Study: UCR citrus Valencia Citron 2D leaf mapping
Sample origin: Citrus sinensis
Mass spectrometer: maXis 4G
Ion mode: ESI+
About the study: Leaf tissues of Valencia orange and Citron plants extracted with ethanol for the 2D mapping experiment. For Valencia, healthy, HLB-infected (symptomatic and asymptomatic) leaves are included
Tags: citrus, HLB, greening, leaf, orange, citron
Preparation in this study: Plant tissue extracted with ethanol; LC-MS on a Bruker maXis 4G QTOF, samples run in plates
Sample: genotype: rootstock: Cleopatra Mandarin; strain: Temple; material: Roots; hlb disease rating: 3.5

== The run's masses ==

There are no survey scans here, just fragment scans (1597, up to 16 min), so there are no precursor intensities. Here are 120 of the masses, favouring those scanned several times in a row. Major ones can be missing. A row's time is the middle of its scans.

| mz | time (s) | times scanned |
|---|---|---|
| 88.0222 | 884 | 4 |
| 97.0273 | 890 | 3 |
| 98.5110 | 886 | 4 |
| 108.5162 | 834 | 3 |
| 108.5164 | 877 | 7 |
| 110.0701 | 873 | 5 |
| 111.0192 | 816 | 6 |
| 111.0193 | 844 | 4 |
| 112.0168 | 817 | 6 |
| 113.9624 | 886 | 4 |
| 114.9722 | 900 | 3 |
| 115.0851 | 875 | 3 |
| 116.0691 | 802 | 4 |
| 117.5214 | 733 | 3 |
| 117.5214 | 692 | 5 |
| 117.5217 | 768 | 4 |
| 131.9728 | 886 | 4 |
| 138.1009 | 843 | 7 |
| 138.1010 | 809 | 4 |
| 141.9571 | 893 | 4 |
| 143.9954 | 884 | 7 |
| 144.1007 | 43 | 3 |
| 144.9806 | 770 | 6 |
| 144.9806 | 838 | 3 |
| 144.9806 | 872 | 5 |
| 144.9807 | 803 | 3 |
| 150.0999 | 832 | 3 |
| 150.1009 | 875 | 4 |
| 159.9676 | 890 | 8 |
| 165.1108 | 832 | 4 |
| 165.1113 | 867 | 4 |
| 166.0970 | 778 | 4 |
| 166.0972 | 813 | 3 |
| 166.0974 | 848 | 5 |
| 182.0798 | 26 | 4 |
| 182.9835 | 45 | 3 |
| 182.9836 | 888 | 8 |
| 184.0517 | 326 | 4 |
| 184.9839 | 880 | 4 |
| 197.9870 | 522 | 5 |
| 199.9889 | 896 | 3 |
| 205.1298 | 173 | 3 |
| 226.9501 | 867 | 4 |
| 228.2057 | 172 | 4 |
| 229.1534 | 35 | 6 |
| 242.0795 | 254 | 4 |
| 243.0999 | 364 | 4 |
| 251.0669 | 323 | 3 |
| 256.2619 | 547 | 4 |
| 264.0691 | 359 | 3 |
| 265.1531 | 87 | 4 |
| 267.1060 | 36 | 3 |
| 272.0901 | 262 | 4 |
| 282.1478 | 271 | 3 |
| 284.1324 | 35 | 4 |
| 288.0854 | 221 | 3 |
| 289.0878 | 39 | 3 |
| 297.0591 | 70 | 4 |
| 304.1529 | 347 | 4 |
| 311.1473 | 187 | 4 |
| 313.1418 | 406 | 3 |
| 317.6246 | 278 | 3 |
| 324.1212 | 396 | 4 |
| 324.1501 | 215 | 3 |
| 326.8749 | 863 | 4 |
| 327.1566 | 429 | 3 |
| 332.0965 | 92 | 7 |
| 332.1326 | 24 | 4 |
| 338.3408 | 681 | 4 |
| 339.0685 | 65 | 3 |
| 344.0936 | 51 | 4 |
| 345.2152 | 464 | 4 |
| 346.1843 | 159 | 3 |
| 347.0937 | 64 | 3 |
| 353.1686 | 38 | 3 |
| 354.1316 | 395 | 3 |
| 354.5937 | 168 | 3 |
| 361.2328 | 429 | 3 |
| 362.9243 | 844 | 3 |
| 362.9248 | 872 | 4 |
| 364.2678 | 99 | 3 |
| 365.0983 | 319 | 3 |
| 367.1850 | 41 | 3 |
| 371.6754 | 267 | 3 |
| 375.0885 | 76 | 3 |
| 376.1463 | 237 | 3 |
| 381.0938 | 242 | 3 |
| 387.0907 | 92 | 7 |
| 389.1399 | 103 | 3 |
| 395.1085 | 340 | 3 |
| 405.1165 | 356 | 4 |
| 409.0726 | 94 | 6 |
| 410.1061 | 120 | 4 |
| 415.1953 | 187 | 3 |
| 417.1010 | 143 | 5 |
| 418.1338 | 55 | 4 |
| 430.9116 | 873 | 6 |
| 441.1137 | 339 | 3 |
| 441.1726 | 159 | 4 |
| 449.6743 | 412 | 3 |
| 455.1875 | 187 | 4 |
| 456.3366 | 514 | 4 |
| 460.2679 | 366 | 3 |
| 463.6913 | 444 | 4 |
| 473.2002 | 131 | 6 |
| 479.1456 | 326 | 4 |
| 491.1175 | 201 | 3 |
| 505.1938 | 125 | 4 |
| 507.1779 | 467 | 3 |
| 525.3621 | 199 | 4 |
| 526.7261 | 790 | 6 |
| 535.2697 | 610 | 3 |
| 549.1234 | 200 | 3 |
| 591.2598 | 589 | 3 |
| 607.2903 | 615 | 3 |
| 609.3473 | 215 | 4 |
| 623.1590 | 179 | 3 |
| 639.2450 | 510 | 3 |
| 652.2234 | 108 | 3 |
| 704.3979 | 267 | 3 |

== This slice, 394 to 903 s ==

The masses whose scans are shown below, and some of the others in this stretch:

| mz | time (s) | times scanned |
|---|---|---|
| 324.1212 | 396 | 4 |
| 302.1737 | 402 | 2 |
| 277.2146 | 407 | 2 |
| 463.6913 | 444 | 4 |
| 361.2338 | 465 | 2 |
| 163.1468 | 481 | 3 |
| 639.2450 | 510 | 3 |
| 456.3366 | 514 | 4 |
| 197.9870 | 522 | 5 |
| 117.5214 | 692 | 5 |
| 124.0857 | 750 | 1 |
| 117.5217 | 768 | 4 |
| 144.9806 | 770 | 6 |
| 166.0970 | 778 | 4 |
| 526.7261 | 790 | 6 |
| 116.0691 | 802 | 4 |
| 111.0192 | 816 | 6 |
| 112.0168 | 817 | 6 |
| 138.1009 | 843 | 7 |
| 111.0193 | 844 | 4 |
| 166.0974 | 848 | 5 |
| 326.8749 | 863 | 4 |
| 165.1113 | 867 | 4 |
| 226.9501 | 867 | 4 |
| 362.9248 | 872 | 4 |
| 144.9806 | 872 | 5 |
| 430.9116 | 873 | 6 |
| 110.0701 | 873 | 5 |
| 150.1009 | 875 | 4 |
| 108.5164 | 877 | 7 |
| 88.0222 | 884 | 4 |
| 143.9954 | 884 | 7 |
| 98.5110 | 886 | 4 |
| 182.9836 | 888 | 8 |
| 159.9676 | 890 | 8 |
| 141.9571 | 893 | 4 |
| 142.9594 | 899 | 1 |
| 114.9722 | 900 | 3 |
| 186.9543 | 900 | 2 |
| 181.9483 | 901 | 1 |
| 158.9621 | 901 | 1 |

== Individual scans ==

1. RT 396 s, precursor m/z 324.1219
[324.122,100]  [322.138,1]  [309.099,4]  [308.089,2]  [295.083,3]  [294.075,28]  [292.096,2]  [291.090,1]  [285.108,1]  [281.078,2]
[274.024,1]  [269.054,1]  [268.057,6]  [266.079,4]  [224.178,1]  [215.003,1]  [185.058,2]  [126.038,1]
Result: Ion formula C19H18NO4+; adduct and structure open.
Fragment ions:
  185.058 = C12H9O2+
  266.079 = C16H12NO3+ (loss of C3H6O)
  268.057 = C15H10NO4+ (loss of C4H8)
  281.078 = C17H13O4+ (loss of C2H5N)
  292.096 = C18H14NO3+ (loss of CH4O)
  294.075 = C17H12NO4+ (loss of C2H6)
  308.089 = C18H14NO4+ (loss of CH4)
  309.099 = C18H15NO4+•
  324.122 = C19H18NO4+ precursor

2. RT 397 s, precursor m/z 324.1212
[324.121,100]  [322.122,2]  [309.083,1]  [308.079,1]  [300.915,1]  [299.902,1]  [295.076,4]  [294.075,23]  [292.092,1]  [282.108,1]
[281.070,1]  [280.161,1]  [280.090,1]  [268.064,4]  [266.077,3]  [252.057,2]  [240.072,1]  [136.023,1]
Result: Ion formula C19H18NO4+; adduct and structure open.
Fragment ions:
  294.075 = C17H12NO4+ (loss of C2H6)
  324.121 = C19H18NO4+ precursor

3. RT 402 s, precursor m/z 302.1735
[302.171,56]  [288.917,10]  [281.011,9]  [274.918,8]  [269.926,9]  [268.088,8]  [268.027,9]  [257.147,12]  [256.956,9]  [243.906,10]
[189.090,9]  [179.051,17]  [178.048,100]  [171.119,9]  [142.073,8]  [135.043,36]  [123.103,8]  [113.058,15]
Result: Ion formula C18H24NO3+; adduct and structure open.
Fragment ions:
  113.058 = C6H9O2+
  135.043 = C8H7O2+
  178.048 = C9H8NO3+
  189.090 = C12H13O2+
  302.171 = C18H24NO3+ precursor

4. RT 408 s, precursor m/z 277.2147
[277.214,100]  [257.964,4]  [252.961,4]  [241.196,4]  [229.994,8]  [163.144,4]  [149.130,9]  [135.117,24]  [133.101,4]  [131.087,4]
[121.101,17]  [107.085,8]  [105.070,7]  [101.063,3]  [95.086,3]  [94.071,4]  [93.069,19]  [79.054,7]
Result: Ion formula C18H29O2+; adduct and structure open.
Fragment ions:
  79.054 = C6H7+
  93.069 = C7H9+
  95.086 = C7H11+
  105.070 = C8H9+
  107.085 = C8H11+
  121.101 = C9H13+
  133.101 = C10H13+
  135.117 = C10H15+
  149.130 = C11H17+
  277.214 = C18H29O2+ precursor

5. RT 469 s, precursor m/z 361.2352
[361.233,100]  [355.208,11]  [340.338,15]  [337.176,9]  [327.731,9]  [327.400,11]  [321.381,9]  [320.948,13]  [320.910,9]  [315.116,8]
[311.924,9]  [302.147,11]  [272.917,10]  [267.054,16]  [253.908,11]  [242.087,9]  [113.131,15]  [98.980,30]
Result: Best ion formula, uncertain: C22H33O4+. Much of the strong signal is not assigned to this ion.

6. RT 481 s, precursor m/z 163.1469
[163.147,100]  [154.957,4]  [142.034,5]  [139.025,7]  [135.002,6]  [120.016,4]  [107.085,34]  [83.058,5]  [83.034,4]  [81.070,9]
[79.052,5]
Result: Ion formula C12H19+; adduct and structure open.
Fragment ions:
  81.070 = C6H9+ (loss of C6H10)
  107.085 = C8H11+ (loss of C4H8)
  163.147 = C12H19+ precursor

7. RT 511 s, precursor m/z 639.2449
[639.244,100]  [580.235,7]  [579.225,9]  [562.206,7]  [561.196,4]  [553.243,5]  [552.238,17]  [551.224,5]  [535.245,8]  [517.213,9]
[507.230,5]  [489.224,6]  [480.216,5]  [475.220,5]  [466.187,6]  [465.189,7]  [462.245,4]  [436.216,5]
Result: Ion C35H35N4O8+, likely [M+H]+ of C35H34N4O8; structure open. A better scan would help confirm this.
Fragment ions:
  466.187 = C32H24N3O+
  517.213 = C29H31N3O6+•
  535.245 = C33H33N3O4+•
  551.224 = C32H31N4O5+ (loss of C3H4O3)
  552.238 = C34H34NO6+ (loss of CHN3O2)
  561.196 = C29H29N4O8+ (loss of C6H6)
  562.206 = C34H30N2O6+•
  639.244 = C35H35N4O8+ precursor

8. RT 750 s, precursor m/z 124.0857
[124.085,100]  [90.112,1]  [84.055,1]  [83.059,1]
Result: Ion formula C6H10N3+; adduct and structure open.
Fragment ions:
  83.059 = C4H7N2+ (loss of C2H3N)
  84.055 = C3H6N3+ (loss of C3H4)
  124.085 = C6H10N3+ precursor

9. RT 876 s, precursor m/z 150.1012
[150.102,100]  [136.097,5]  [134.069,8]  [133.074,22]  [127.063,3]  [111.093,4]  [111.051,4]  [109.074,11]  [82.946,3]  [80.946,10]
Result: Ion formula C8H12N3+; adduct and structure open.
Fragment ions:
  109.074 = C6H9N2+ (loss of C2H3N)
  133.074 = C8H9N2+ (loss of NH3)
  134.069 = C7H8N3+ (loss of CH4)
  150.102 = C8H12N3+ precursor

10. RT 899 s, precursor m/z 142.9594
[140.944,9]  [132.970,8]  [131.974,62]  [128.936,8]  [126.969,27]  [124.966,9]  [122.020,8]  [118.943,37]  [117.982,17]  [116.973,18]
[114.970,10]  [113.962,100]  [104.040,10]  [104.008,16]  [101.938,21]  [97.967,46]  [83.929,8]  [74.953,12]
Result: Likely inorganic or metal-containing ion. A better scan would help confirm this.

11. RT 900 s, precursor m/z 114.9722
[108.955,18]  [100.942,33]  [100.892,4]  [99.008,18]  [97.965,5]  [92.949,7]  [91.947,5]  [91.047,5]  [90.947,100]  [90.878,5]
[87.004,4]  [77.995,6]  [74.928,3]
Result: Likely inorganic or metal-containing ion.

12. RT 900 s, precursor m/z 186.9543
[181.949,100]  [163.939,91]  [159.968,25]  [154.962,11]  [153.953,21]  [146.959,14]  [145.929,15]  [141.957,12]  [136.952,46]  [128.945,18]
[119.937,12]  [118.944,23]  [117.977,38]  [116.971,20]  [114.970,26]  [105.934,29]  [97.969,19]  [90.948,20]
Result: Likely inorganic or metal-containing ion.

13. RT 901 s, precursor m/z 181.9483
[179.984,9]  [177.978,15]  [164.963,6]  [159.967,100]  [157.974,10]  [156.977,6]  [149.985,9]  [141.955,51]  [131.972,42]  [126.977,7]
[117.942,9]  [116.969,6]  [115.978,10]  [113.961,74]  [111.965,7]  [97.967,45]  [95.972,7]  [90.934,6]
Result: Likely inorganic or metal-containing ion.

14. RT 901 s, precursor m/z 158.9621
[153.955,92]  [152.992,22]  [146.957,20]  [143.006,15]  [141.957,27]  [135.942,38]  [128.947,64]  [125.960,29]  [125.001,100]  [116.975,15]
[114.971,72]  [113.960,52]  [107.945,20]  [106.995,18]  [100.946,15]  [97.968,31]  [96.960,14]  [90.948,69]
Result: Likely salt cluster ion. A better scan would help confirm this.

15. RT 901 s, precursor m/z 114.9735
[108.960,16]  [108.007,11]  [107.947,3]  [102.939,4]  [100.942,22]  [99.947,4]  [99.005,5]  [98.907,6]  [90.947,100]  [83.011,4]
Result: Likely inorganic or metal-containing ion.

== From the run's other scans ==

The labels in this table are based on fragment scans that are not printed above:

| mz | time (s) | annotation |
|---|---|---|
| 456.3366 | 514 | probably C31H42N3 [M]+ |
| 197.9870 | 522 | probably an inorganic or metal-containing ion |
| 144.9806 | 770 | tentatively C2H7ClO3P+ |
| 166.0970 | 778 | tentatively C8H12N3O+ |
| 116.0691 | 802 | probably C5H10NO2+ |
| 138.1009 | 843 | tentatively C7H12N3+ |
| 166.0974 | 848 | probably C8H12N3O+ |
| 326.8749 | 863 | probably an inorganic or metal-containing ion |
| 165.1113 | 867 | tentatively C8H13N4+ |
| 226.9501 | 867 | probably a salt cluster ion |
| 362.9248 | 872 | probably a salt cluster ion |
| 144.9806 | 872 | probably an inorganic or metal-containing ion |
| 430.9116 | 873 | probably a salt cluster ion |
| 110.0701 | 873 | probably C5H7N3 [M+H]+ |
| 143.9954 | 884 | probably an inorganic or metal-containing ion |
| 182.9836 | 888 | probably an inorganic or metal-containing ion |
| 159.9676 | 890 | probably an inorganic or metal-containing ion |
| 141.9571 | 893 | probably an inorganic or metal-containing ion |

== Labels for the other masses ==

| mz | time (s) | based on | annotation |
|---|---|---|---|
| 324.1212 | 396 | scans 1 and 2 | C19H18NO4+ |
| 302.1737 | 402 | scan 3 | C18H24NO3+ |
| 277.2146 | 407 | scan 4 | C18H29O2+ |
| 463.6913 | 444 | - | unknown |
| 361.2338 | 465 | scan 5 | tentatively C22H33O4+ (the spectrum may be mixed) |
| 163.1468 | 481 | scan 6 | C12H19+ |
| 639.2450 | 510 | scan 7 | probably C35H34N4O8 [M+H]+ |
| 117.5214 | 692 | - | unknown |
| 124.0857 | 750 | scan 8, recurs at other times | C6H10N3+ (perhaps background, or a peak's tail) |
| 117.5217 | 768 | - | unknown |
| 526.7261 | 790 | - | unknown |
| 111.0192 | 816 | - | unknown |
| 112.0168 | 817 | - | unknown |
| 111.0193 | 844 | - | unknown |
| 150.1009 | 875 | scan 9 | C8H12N3+ |
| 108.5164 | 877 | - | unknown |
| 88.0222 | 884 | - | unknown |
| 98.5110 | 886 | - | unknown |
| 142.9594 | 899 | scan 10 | probably an inorganic or metal-containing ion |
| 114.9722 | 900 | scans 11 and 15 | probably an inorganic or metal-containing ion |
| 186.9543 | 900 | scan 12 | probably an inorganic or metal-containing ion |
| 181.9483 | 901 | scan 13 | probably an inorganic or metal-containing ion |
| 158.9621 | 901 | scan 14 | probably a salt cluster ion |